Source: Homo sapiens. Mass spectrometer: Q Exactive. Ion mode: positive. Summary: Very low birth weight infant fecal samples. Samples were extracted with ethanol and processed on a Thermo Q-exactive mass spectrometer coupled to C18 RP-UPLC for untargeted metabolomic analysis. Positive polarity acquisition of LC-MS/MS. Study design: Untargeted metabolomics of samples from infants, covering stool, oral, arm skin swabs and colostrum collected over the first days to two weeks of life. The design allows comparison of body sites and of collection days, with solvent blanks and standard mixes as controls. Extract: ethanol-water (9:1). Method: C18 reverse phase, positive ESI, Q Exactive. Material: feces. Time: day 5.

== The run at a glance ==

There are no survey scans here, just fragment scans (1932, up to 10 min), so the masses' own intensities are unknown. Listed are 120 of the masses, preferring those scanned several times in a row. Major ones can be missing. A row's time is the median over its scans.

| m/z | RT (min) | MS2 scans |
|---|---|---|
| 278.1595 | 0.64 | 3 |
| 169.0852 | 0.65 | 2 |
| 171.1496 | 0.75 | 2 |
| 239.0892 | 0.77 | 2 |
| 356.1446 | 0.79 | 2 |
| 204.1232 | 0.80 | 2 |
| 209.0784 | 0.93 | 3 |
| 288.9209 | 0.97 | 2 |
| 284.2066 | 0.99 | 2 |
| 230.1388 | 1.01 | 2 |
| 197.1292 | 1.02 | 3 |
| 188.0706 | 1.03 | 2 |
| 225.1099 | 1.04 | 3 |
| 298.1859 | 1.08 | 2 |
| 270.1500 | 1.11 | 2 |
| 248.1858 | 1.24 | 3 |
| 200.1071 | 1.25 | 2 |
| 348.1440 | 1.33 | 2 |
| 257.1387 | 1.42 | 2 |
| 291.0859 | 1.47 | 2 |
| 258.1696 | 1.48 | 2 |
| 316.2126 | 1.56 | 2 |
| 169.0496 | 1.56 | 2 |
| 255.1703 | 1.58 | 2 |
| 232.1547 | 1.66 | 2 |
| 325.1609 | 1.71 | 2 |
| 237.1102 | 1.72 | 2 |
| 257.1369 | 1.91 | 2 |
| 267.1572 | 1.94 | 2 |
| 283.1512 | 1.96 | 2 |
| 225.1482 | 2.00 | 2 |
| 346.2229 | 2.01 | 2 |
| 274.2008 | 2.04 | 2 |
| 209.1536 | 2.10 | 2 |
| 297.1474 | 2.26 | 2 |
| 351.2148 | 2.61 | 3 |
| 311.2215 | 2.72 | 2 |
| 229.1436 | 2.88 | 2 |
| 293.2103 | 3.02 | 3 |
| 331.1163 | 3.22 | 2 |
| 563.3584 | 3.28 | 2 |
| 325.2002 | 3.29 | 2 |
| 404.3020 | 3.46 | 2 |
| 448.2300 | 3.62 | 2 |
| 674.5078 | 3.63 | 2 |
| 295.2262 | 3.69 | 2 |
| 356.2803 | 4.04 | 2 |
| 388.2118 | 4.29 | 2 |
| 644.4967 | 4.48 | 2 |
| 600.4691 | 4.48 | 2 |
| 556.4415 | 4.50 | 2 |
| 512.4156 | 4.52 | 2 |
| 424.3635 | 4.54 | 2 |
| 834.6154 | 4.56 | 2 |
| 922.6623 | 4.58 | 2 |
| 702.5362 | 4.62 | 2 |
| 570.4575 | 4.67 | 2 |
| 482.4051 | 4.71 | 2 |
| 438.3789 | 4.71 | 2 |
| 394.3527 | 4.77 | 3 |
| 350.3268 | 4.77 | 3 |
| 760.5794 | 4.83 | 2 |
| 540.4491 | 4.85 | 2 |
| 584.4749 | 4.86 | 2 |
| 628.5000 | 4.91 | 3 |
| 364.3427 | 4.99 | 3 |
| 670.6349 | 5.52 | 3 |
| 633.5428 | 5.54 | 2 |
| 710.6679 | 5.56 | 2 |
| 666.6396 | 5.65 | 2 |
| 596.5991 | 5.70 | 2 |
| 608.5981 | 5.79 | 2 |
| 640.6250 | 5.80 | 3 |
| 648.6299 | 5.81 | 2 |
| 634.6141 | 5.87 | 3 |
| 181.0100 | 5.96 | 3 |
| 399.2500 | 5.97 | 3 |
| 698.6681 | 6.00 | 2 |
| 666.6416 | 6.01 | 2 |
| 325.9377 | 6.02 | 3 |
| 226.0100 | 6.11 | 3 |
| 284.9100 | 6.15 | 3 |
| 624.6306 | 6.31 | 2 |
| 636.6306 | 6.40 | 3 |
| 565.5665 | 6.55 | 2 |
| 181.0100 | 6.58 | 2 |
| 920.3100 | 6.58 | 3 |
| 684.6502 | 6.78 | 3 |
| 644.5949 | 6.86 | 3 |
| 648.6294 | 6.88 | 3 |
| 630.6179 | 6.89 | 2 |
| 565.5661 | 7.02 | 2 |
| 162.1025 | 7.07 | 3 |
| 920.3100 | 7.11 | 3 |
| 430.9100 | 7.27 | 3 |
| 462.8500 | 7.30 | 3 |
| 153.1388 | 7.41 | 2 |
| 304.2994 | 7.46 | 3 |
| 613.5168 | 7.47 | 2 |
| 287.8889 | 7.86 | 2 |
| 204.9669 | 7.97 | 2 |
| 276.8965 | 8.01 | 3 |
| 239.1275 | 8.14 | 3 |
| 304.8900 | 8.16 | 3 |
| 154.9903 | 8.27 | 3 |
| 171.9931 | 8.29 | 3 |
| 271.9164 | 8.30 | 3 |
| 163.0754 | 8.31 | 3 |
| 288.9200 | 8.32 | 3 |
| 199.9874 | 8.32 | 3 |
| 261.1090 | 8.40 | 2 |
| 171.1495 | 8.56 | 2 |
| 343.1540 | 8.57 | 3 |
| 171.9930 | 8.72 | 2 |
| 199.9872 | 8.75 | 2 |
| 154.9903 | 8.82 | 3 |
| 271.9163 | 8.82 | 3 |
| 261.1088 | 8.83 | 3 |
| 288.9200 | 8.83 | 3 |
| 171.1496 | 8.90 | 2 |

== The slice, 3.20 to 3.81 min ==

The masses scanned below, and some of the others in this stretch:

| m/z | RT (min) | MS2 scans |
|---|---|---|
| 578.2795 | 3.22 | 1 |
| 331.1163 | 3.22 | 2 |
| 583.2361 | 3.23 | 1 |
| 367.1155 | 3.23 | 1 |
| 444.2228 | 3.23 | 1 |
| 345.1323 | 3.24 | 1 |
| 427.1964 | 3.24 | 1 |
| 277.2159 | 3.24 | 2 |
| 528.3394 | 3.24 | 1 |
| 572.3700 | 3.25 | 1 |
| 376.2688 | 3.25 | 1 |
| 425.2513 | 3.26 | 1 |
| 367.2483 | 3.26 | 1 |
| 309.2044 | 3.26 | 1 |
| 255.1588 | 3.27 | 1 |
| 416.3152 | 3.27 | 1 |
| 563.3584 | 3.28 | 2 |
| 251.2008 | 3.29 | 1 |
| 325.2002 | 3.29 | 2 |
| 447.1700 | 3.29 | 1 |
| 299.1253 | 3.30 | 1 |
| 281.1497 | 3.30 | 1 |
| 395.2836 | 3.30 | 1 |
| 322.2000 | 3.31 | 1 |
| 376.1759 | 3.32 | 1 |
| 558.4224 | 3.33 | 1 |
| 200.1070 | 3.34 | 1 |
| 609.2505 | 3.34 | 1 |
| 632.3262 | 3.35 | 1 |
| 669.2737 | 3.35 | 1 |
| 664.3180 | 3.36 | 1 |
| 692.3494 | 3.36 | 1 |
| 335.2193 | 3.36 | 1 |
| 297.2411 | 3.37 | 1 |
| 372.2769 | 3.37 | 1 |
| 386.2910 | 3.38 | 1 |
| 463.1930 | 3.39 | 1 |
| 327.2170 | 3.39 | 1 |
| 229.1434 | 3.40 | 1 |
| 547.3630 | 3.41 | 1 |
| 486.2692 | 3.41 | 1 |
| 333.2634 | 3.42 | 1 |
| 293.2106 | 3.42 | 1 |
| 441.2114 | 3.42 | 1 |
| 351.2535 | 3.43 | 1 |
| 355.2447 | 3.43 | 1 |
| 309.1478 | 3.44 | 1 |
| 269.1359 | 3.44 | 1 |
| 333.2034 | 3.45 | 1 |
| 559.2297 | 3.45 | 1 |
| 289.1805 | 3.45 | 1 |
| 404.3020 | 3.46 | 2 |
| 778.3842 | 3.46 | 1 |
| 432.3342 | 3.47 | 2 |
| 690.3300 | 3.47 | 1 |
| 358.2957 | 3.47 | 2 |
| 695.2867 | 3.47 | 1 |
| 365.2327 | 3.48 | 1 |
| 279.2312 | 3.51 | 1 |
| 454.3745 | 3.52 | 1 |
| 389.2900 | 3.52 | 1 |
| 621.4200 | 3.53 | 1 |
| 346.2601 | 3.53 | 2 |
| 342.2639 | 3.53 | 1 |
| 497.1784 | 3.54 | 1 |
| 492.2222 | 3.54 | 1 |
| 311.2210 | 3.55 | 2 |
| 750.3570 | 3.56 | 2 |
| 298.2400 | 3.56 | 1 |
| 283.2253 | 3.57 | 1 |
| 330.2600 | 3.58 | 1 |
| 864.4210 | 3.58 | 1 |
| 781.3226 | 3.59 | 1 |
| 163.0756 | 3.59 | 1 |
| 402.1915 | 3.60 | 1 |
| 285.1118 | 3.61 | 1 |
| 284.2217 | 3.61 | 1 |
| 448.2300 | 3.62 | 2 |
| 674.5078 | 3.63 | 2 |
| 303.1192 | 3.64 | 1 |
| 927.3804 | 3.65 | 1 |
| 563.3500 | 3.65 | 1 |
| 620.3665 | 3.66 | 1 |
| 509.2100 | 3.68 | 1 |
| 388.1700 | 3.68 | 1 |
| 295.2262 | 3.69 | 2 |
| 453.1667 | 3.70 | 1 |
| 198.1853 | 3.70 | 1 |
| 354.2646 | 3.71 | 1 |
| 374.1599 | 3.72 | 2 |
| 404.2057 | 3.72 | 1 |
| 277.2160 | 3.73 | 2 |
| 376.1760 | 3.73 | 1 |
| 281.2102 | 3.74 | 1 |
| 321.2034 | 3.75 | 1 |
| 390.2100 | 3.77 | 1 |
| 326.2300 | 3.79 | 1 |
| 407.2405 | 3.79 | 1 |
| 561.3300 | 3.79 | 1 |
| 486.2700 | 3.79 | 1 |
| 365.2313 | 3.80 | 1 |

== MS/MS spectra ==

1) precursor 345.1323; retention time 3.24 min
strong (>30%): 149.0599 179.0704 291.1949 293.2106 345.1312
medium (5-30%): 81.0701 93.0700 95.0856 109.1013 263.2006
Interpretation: Fragments with one fitting formula: 109.1013 C8H13+, 95.0856 C7H11+, 93.0700 C7H9+, 81.0701 C6H9+.

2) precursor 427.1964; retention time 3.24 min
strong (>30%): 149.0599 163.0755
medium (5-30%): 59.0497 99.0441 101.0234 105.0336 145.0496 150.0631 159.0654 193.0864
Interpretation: Best ion formula, uncertain: C21H31O9+. This ion alone may not settle the call.
Assigned peaks:
- 193.0864 C11H13O3+
- 163.0755 C10H11O2+
- 159.0654 C7H11O4+
- 149.0599 C9H9O2+
- 145.0496 C6H9O4+
- 105.0336 C7H5O+
- 101.0234 C4H5O3+
- 99.0441 C5H7O2+
- 59.0497 C3H7O+

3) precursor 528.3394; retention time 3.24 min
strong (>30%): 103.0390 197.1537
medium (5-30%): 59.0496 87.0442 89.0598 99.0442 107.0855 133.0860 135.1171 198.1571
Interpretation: Ion C24H50NO11+, likely [M+NH4]+ of C24H46O11; structure open.
Assigned peaks:
- 197.1537 C12H21O2+
- 135.1171 C10H15+
- 133.0860 C6H13O3+
- 107.0855 C8H11+
- 103.0390 C4H7O3+
- 99.0442 C5H7O2+
- 89.0598 C4H9O2+
- 87.0442 C4H7O2+
- 59.0496 C3H7O+

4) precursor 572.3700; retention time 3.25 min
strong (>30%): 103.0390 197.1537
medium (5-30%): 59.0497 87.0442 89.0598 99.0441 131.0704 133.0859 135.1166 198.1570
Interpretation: Fragments with one fitting formula: 135.1166 C10H15+, 103.0390 C4H7O3+, 89.0598 C4H9O2+, 87.0442 C4H7O2+, 59.0497 C3H7O+.

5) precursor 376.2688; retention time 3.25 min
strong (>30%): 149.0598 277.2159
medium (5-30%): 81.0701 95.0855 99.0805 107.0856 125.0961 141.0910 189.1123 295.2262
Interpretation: Ion C19H38NO6+, likely [M+NH4]+ of C19H34O6; structure open.
Assigned peaks:
- 295.2262 C18H31O3+
- 277.2159 C18H29O2+
- 189.1123 C9H17O4+
- 149.0598 C9H9O2+
- 141.0910 C8H13O2+
- 125.0961 C8H13O+
- 107.0856 C8H11+
- 99.0805 C6H11O+
- 95.0855 C7H11+
- 81.0701 C6H9+

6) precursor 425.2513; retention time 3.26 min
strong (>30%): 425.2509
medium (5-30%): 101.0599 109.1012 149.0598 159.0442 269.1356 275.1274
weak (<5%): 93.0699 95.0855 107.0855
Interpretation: Best ion formula, uncertain: C23H37O7+. A better scan would help confirm this.
Assigned peaks:
- 425.2509 precursor
- 159.0442 C10H7O2+
- 149.0598 C9H9O2+
- 109.1012 C8H13+
- 107.0855 C8H11+
- 101.0599 C5H9O2+
- 95.0855 C7H11+
- 93.0699 C7H9+

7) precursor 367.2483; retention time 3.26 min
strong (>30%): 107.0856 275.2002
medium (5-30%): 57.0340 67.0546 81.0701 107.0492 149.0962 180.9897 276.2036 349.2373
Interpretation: A weak lead: MG 18:4;O, C21H34O5, [M+H]+.
Assigned peaks:
- 349.2373 C21H33O4+ (H2O lost)
- 275.2002 C18H27O2+ (C3H8O3 lost)
- 149.0962 C10H13O+
- 107.0856 C8H11+
- 107.0492 C7H7O+
- 81.0701 C6H9+
- 67.0546 C5H7+
- 57.0340 C3H5O+

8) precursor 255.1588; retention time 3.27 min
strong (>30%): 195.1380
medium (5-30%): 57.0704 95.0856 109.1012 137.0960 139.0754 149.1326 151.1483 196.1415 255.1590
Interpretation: Ion C14H23O4+, likely [M+H]+ of C14H22O4; structure open.
Assigned peaks:
- 255.1590 precursor
- 195.1380 C12H19O2+ (C2H4O2 lost)
- 151.1483 C11H19+
- 149.1326 C11H17+
- 139.0754 C8H11O2+
- 137.0960 C9H13O+
- 109.1012 C8H13+
- 95.0856 C7H11+
- 57.0704 C4H9+

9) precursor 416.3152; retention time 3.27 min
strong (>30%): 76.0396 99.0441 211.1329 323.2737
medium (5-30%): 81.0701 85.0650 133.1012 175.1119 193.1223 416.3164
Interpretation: The ion is C26H42NO3+.
Assigned peaks:
- 416.3164 precursor
- 323.2737 C24H35+ (C2H7NO3 lost)
- 211.1329 C12H19O3+
- 193.1223 C12H17O2+
- 175.1119 C12H15O+
- 133.1012 C10H13+
- 99.0441 C5H7O2+
- 85.0650 C5H9O+
- 81.0701 C6H9+
- 76.0396 C2H6NO2+

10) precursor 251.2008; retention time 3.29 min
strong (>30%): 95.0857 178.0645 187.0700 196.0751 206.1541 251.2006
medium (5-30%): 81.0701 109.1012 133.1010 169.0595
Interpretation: The ion is C16H27O2+.

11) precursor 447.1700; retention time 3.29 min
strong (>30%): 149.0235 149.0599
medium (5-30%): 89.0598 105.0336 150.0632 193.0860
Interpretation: Fragments with one fitting formula: 89.0598 C4H9O2+. Tentative formulas, best first: C21H27N4O5S+, score 0.16.

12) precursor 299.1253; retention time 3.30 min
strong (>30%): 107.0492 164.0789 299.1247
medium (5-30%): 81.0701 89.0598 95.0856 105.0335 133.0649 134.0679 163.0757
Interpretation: The ion is C16H20NaO4+. This ion alone may not settle the call.
Assigned peaks:
- 299.1247 precursor
- 163.0757 C10H11O2+
- 133.0649 C9H9O+
- 107.0492 C7H7O+
- 105.0335 C7H5O+
- 95.0856 C7H11+
- 81.0701 C6H9+

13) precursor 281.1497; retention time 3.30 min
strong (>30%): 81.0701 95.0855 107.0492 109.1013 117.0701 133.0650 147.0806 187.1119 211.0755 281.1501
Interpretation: Fragments with one fitting formula: 117.0701 C9H9+, 109.1013 C8H13+, 95.0855 C7H11+, 81.0701 C6H9+.

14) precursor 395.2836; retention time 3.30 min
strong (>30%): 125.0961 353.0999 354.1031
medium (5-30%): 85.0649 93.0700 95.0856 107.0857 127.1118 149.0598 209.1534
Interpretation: Fragments with one fitting formula: 107.0857 C8H11+, 95.0856 C7H11+, 93.0700 C7H9+.

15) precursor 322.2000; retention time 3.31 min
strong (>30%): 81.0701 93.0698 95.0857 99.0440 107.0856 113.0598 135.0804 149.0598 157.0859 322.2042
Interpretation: Best ion formula, uncertain: C18H28NO4+. This spectrum alone may not be enough to confirm it.
Assigned peaks:
- 322.2042 precursor
- 157.0859 C8H13O3+
- 149.0598 C9H9O2+
- 135.0804 C9H11O+
- 113.0598 C6H9O2+
- 107.0856 C8H11+
- 99.0440 C5H7O2+
- 95.0857 C7H11+
- 93.0698 C7H9+
- 81.0701 C6H9+

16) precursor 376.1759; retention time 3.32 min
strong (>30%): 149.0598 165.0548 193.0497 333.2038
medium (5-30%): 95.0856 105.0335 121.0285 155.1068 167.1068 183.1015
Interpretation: Best ion formula, uncertain: C20H26NO6+. A better scan would help confirm this.
Assigned peaks:
- 193.0497 C10H9O4+
- 183.1015 C10H15O3+
- 167.1068 C10H15O2+
- 165.0548 C9H9O3+
- 155.1068 C9H15O2+
- 149.0598 C9H9O2+
- 121.0285 C7H5O2+
- 105.0335 C7H5O+
- 95.0856 C7H11+

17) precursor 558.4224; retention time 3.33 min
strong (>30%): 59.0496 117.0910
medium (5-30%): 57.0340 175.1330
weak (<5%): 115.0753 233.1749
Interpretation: Likely PPG (9), CC(O)COC(C)COC(C)COC(C)COC(C)COC(C)COC(C)COC(C)COC(C)CO (C27H56O10, [M+NH4]+). Class: Organooxygen compounds.
Assigned peaks:
- 233.1749 C12H25O4+
- 175.1330 C9H19O3+
- 117.0910 C6H13O2+
- 115.0753 C6H11O2+
- 59.0496 C3H7O+
- 57.0340 C3H5O+
Ranked candidates for C27H56O10 [M+NH4]+:
- 0.90 PPG (9), CC(O)COC(C)COC(C)COC(C)COC(C)COC(C)COC(C)COC(C)COC(C)CO
- 0.10 something else

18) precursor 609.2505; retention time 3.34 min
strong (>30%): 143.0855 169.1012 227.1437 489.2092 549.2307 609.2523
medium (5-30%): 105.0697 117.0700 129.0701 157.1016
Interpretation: Ion C28H42NaO13+, likely [M+Na]+ of C28H42O13; structure open.
Assigned peaks:
- 609.2523 precursor
- 549.2307 C26H38NaO11+ (C2H4O2 lost)
- 227.1437 C16H19O+
- 169.1012 C13H13+
- 157.1016 C12H13+
- 143.0855 C11H11+
- 129.0701 C10H9+
- 117.0700 C9H9+
- 105.0697 C8H9+

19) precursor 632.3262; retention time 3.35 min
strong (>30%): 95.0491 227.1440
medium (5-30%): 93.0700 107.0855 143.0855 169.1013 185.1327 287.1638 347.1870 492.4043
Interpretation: Ion C30H50NO13+, likely [M+NH4]+ of C30H46O13; structure open.
Assigned peaks:
- 347.1870 C20H27O5+
- 287.1638 C18H23O3+
- 227.1440 C16H19O+
- 185.1327 C14H17+
- 169.1013 C13H13+
- 143.0855 C11H11+
- 107.0855 C8H11+
- 95.0491 C6H7O+
- 93.0700 C7H9+

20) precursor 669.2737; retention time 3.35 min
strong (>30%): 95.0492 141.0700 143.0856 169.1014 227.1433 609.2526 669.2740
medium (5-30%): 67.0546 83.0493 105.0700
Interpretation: Ion C30H46NaO15+, likely [M+Na]+ of C30H46O15; structure open. This ion alone may not settle the call.
Assigned peaks:
- 669.2740 precursor
- 609.2526 C28H42NaO13+ (C2H4O2 lost)
- 227.1433 C16H19O+
- 169.1014 C13H13+
- 143.0856 C11H11+
- 141.0700 C11H9+
- 105.0700 C8H9+
- 95.0492 C6H7O+
- 83.0493 C5H7O+
- 67.0546 C5H7+

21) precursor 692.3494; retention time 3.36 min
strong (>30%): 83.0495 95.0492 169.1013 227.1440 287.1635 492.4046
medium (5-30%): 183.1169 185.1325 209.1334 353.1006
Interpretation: Fragments with one fitting formula: 169.1013 C13H13+. Tentative formulas, best first: C32H54NO15+, score 0.19.

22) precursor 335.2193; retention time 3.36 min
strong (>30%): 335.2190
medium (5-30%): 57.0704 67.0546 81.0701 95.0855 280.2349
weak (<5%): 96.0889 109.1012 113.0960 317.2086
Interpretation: Precursor loses H2O to 317.2086. Fragments with one fitting formula: 109.1012 C8H13+, 95.0855 C7H11+, 81.0701 C6H9+, 67.0546 C5H7+, 57.0704 C4H9+.

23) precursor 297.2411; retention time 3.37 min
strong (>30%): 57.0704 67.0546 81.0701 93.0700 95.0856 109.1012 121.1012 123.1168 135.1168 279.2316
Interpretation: The ion is C18H33O3+. A better scan would help confirm this.
Assigned peaks:
- 279.2316 C18H31O2+ (H2O lost)
- 135.1168 C10H15+
- 123.1168 C9H15+
- 121.1012 C9H13+
- 109.1012 C8H13+
- 95.0856 C7H11+
- 93.0700 C7H9+
- 81.0701 C6H9+
- 67.0546 C5H7+
- 57.0704 C4H9+

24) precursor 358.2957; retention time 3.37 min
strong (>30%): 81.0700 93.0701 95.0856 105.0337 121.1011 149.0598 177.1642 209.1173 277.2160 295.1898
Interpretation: Best ion formula, uncertain: C20H40NO4+. A better scan would help confirm this.
Assigned peaks:
- 277.2160 C18H29O2+
- 177.1642 C13H21+
- 149.0598 C9H9O2+
- 121.1011 C9H13+
- 105.0337 C7H5O+
- 95.0856 C7H11+
- 93.0701 C7H9+
- 81.0700 C6H9+

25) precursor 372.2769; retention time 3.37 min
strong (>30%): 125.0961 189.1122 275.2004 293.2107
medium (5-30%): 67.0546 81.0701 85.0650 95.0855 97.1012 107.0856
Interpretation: Best ion formula, uncertain: C20H38NO5+. A better scan would help confirm this.
Assigned peaks:
- 293.2107 C18H29O3+
- 275.2004 C18H27O2+
- 189.1122 C9H17O4+
- 125.0961 C8H13O+
- 107.0856 C8H11+
- 97.1012 C7H13+
- 95.0855 C7H11+
- 85.0650 C5H9O+
- 81.0701 C6H9+
- 67.0546 C5H7+

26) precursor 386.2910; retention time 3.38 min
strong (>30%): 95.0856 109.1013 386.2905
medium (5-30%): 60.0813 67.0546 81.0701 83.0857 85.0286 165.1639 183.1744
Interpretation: Ion C21H40NO5+, likely [M+H]+ of C21H39NO5; structure open.
Assigned peaks:
- 386.2905 precursor
- 183.1744 C12H23O+
- 165.1639 C12H21+
- 109.1013 C8H13+
- 95.0856 C7H11+
- 85.0286 C4H5O2+
- 83.0857 C6H11+
- 81.0701 C6H9+
- 67.0546 C5H7+
- 60.0813 C3H10N+

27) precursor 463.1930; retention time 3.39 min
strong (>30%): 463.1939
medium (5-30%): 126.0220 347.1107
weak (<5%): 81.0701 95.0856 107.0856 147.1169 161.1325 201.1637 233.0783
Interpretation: Best ion formula, uncertain: C22H32NaO9+. A better scan would help confirm this.
Assigned peaks:
- 463.1939 precursor
- 347.1107 C16H20NaO7+
- 233.0783 C11H14NaO4+
- 201.1637 C15H21+
- 161.1325 C12H17+
- 147.1169 C11H15+
- 107.0856 C8H11+
- 95.0856 C7H11+
- 81.0701 C6H9+

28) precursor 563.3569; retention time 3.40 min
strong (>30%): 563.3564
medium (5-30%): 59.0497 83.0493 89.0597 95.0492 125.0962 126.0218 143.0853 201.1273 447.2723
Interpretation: Best ion formula, uncertain: C32H51O8+.
Assigned peaks:
- 563.3564 precursor
- 447.2723 C26H39O6+
- 201.1273 C14H17O+
- 143.0853 C11H11+
- 125.0962 C8H13O+
- 95.0492 C6H7O+
- 83.0493 C5H7O+
- 59.0497 C3H7O+
Ranked candidates for C32H50O8 [M+H]+:
- 0.20 C=C1C=C(C)C(C)(O)CC(O)CC(=O)C(O)C(O)C(C)CC(C)OC(=O)C(C)=CCCC=CC2OC2CC(C)C1
- 0.06 amphidinolide H, C=C1C=C(C)C(C)CC(O)CC(=O)C(O)C(O)C(C)CC(CO)OC(=O)C(C)=CCCC=CC2OC2CC(C)C1
- 0.74 something else

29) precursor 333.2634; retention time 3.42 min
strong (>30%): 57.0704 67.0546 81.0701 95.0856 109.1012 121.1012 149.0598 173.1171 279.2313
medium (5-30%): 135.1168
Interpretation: Tentatively 9,10,11-trihydroxyoctadecanoic acid, CCCCCCCC(O)C(O)C(O)CCCCCCCC(=O)O or a related isomer (C18H36O5, [M+H]+). Class: Fatty Acyls.
Assigned peaks:
- 279.2313 C18H31O2+ (3 H2O lost)
- 173.1171 C9H17O3+
- 135.1168 C10H15+
- 121.1012 C9H13+
- 109.1012 C8H13+
- 95.0856 C7H11+
- 81.0701 C6H9+
- 67.0546 C5H7+
- 57.0704 C4H9+
Ranked candidates for C18H36O5 [M+H]+:
- 0.12 9,10,11-trihydroxyoctadecanoic acid, CCCCCCCC(O)C(O)C(O)CCCCCCCC(=O)O
- 0.05 Isophloionolic acid, O=C(O)CCCCCCCC(O)C(O)CCCCCCCCO
- 0.03 9,10,12-trihydroxyoctadecanoic acid, CCCCCCC(O)CC(O)C(O)CCCCCCCC(=O)O
- 0.80 something else

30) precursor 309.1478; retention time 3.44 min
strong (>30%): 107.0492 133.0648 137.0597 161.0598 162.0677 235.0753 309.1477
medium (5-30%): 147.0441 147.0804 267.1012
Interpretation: The ion is C20H21O3+.
Assigned peaks:
- 309.1477 precursor
- 267.1012 C17H15O3+ (C3H6 lost)
- 235.0753 C16H11O2+ (C4H10O lost)
- 162.0677 C10H10O2+•
- 161.0598 C10H9O2+
- 147.0804 C10H11O+
- 147.0441 C9H7O2+
- 137.0597 C8H9O2+
- 133.0648 C9H9O+
- 107.0492 C7H7O+

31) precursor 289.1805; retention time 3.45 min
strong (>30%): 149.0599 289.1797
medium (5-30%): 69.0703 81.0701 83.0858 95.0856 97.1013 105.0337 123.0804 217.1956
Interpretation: The ion is C18H25O3+.
Assigned peaks:
- 289.1797 precursor
- 217.1956 C16H25+ (C2O3 lost)
- 149.0599 C9H9O2+
- 123.0804 C8H11O+
- 105.0337 C7H5O+
- 97.1013 C7H13+
- 95.0856 C7H11+
- 83.0858 C6H11+
- 81.0701 C6H9+
- 69.0703 C5H9+

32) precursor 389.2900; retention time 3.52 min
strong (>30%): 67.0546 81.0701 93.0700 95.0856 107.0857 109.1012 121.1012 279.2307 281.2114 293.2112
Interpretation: Ion C21H41O6+, likely [M+H]+ of C21H40O6; structure open.
Assigned peaks:
- 293.2112 C18H29O3+
- 279.2307 C18H31O2+
- 121.1012 C9H13+
- 109.1012 C8H13+
- 107.0857 C8H11+
- 95.0856 C7H11+
- 93.0700 C7H9+
- 81.0701 C6H9+
- 67.0546 C5H7+

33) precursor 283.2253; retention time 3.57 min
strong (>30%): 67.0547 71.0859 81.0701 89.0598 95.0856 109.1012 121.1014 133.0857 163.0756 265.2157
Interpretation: Best ion formula, uncertain: C17H31O3+.
Assigned peaks:
- 265.2157 C17H29O2+ (H2O lost)
- 121.1014 C9H13+
- 109.1012 C8H13+
- 95.0856 C7H11+
- 81.0701 C6H9+
- 71.0859 C5H11+
- 67.0547 C5H7+

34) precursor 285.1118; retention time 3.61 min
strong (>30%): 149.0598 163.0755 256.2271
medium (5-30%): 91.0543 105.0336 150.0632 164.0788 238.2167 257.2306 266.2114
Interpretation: Ion C17H17O4+, likely [M+H]+ of C17H16O4; structure open. Class: Benzene and substituted derivatives.
Assigned peaks:
- 163.0755 C10H11O2+
- 149.0598 C9H9O2+
- 105.0336 C7H5O+
- 91.0543 C7H7+
Ranked candidates for C17H16O4 [M+H]+:
- 0.51 2-(2-phenylacetyl)oxyethyl benzoate, O=C(Cc1ccccc1)OCCOC(=O)c1ccccc1
- 0.49 something else

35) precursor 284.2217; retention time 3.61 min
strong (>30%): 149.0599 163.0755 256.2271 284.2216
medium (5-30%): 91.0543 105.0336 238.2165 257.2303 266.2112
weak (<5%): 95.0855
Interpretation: The ion is C16H30NO3+.
Assigned peaks:
- 284.2216 precursor
- 266.2112 C16H28NO2+ (H2O lost)
- 256.2271 C15H30NO2+ (CO lost)
- 238.2165 C15H28NO+ (CH2O2 lost)
- 149.0599 C9H9O2+
- 105.0336 C7H5O+
- 95.0855 C7H11+
- 91.0543 C7H7+

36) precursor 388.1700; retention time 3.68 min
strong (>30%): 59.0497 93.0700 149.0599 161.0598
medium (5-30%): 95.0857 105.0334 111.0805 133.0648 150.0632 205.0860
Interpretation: Fragments with one fitting formula: 95.0857 C7H11+, 93.0700 C7H9+, 59.0497 C3H7O+.

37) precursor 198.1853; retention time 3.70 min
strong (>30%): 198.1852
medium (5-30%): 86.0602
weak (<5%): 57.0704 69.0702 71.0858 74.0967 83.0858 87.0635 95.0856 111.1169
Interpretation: Ion C12H24NO+, likely [M+H]+ of C12H23NO; structure open.
Assigned peaks:
- 198.1852 precursor
- 111.1169 C8H15+ (C4H9NO lost)
- 95.0856 C7H11+
- 86.0602 C4H8NO+
- 83.0858 C6H11+
- 74.0967 C4H12N+
- 71.0858 C5H11+
- 69.0702 C5H9+
- 57.0704 C4H9+

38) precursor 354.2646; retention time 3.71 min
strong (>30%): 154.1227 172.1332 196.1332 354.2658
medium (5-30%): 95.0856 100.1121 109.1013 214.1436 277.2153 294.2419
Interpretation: The ion is C20H36NO4+.
Assigned peaks:
- 354.2658 precursor
- 294.2419 C18H32NO2+ (C2H4O2 lost)
- 277.2153 C18H29O2+ (C2H7NO2 lost)
- 214.1436 C11H20NO3+
- 196.1332 C11H18NO2+
- 172.1332 C9H18NO2+
- 154.1227 C9H16NO+
- 109.1013 C8H13+
- 100.1121 C6H14N+
- 95.0856 C7H11+

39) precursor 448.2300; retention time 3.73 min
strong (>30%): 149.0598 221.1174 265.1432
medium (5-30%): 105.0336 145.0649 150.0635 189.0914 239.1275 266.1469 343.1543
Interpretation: Ion C24H34NO7+, likely [M+NH4]+ of C24H30O7; structure open.
Assigned peaks:
- 343.1543 C20H23O5+
- 265.1432 C15H21O4+
- 239.1275 C13H19O4+
- 221.1174 C13H17O3+
- 189.0914 C12H13O2+
- 149.0598 C9H9O2+
- 145.0649 C10H9O+
- 105.0336 C7H5O+

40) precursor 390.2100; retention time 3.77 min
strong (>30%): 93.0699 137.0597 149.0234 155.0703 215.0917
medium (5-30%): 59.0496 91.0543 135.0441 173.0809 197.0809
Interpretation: Ion C18H32NO8+, likely [M+NH4]+ of C18H28O8; structure open.
Assigned peaks:
- 215.0917 C10H15O5+
- 197.0809 C10H13O4+
- 173.0809 C8H13O4+
- 155.0703 C8H11O3+
- 149.0234 C8H5O3+
- 137.0597 C8H9O2+
- 135.0441 C8H7O2+
- 93.0699 C7H9+
- 91.0543 C7H7+
- 59.0496 C3H7O+

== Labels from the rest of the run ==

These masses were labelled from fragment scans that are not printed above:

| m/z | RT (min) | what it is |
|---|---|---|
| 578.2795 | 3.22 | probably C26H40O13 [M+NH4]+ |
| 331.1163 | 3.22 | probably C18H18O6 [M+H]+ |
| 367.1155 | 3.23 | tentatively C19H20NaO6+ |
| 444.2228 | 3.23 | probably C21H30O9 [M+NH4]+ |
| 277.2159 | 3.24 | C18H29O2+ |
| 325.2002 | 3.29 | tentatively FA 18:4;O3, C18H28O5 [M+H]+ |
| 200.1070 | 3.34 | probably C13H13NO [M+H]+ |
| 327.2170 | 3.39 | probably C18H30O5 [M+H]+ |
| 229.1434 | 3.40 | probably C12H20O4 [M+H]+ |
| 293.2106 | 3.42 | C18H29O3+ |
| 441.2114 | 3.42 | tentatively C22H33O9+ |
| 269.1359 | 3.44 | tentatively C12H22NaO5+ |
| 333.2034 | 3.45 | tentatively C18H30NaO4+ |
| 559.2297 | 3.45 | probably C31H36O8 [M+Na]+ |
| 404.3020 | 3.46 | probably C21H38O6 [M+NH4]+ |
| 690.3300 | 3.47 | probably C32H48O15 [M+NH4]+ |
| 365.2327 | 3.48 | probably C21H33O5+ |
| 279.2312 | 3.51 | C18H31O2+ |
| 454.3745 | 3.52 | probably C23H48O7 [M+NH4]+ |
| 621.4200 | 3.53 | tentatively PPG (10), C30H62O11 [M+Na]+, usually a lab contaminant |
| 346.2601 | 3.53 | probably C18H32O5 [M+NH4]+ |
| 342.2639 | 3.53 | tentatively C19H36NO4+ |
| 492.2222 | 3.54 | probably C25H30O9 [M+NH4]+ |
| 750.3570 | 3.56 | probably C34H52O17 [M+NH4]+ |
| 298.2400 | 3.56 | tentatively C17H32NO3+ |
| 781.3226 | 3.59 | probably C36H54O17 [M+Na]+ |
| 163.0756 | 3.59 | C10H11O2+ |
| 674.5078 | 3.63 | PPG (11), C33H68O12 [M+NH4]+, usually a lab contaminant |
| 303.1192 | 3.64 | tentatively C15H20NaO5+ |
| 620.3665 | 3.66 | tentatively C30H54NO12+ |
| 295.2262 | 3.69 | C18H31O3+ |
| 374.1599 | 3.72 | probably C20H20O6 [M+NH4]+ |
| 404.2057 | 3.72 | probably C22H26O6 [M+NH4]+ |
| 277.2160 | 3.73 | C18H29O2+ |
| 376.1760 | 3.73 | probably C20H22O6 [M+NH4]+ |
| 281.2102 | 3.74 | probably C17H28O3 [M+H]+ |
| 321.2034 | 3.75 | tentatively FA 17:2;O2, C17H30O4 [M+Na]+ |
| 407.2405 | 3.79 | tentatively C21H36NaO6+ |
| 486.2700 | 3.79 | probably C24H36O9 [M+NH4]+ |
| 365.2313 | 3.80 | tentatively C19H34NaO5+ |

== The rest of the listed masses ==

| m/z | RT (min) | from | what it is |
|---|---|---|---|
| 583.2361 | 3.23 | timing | probably [M+Na]+ of the molecule that gives 578.2795 (C26H40O13) |
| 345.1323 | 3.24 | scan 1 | no label |
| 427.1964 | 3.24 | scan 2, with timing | probably [M+H]+ of the molecule that gives 444.2228 (C21H30O9) |
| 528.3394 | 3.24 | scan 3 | probably C24H46O11 [M+NH4]+ |
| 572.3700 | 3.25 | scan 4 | no label |
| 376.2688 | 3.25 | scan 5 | probably C19H34O6 [M+NH4]+ |
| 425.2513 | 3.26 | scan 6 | tentatively C23H37O7+ |
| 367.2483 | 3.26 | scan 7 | tentatively MG 18:4;O, C21H34O5 [M+H]+ |
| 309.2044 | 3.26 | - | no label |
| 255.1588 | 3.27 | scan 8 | probably C14H22O4 [M+H]+ |
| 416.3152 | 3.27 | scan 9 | C26H42NO3+ |
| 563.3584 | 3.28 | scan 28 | tentatively C32H51O8+ |
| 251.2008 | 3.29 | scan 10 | probably C16H27O2+ |
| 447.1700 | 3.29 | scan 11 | no label |
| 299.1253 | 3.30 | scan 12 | probably C16H20NaO4+ |
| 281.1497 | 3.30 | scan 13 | no label |
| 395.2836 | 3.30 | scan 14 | no label |
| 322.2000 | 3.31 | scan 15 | tentatively C18H28NO4+ |
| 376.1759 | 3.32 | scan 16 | tentatively C20H26NO6+ |
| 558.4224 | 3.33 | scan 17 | likely PPG (9), C27H56O10 [M+NH4]+, usually a lab contaminant |
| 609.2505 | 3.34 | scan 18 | probably C28H42O13 [M+Na]+ |
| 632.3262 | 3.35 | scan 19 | probably C30H46O13 [M+NH4]+ |
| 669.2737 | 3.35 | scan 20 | probably C30H46O15 [M+Na]+ |
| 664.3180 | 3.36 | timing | probably [M+NH4]+ of the molecule that gives 669.2737 (C30H46O15) |
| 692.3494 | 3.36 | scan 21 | no label |
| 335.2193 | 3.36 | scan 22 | no label |
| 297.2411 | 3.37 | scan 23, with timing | probably [M+H-2H2O]+ of the molecule that gives 333.2634 (tentatively 9,10,11-trihydroxyoctadecanoic acid or an isomer) |
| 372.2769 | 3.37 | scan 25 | tentatively C20H38NO5+ |
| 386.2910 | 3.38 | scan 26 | probably C21H39NO5 [M+H]+ |
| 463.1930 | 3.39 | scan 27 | tentatively C22H32NaO9+ |
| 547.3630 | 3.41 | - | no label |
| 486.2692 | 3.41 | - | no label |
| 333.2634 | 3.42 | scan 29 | tentatively 9,10,11-trihydroxyoctadecanoic acid or an isomer, C18H36O5 [M+H]+ |
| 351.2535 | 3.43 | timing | probably [M+H-2H2O]+ of the molecule that gives 404.3020 (C21H38O6) |
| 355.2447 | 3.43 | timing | probably [M+Na]+ of the molecule that gives 333.2634 (tentatively 9,10,11-trihydroxyoctadecanoic acid or an isomer) |
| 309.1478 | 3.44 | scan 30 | C20H21O3+ |
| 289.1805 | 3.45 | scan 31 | C18H25O3+ |
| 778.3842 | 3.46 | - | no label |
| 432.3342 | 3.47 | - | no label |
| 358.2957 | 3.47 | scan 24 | tentatively C20H40NO4+ |
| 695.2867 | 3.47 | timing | probably [M+Na]+ of the molecule that gives 690.3300 (C32H48O15) |
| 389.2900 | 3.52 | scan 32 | probably C21H40O6 [M+H]+ |
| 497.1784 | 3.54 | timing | probably [M+Na]+ of the molecule that gives 492.2222 (C25H30O9) |
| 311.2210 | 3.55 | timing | probably [M+H-H2O]+ of the molecule that gives 346.2601 (C18H32O5) |
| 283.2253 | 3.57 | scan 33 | tentatively C17H31O3+ |
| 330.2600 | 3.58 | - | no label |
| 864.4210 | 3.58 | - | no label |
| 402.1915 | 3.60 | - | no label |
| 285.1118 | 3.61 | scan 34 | probably C17H16O4 [M+H]+ |
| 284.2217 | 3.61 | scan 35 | C16H30NO3+ |
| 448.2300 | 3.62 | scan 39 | probably C24H30O7 [M+NH4]+ |
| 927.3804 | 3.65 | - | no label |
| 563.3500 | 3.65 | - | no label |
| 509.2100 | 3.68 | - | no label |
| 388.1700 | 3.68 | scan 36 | no label |
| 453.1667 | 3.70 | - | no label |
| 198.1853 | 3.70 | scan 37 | probably C12H23NO [M+H]+ |
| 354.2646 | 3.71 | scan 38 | C20H36NO4+ |
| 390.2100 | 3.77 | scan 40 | probably C18H28O8 [M+NH4]+ |
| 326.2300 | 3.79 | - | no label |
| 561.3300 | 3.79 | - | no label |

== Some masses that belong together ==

- At 3.22 min, 2 masses probably come from one molecule, C26H40O13: 578.2795 [M+NH4]+ and 583.2361 [M+Na]+.
- At 3.23 min, 2 masses probably come from one molecule, C21H30O9: 444.2228 [M+NH4]+ and 427.1964 [M+H]+.
- At 3.35 min, 2 masses probably come from one molecule, C30H46O15: 669.2737 [M+Na]+ and 664.3180 [M+NH4]+.
- At 3.42 min, 3 masses probably come from one molecule, tentatively 9,10,11-trihydroxyoctadecanoic acid or an isomer (C18H36O5): 333.2634 [M+H]+, 355.2447 [M+Na]+ and 297.2411 [M+H-2H2O]+.
- At 3.46 min, 2 masses probably come from one molecule, C21H38O6: 404.3020 [M+NH4]+ and 351.2535 [M+H-2H2O]+.
- At 3.47 min, 2 masses probably come from one molecule, C32H48O15: 690.3300 [M+NH4]+ and 695.2867 [M+Na]+.
- At 3.53 min, 2 masses probably come from one molecule, C18H32O5: 346.2601 [M+NH4]+ and 311.2210 [M+H-H2O]+.
- At 3.54 min, 2 masses probably come from one molecule, C25H30O9: 492.2222 [M+NH4]+ and 497.1784 [M+Na]+.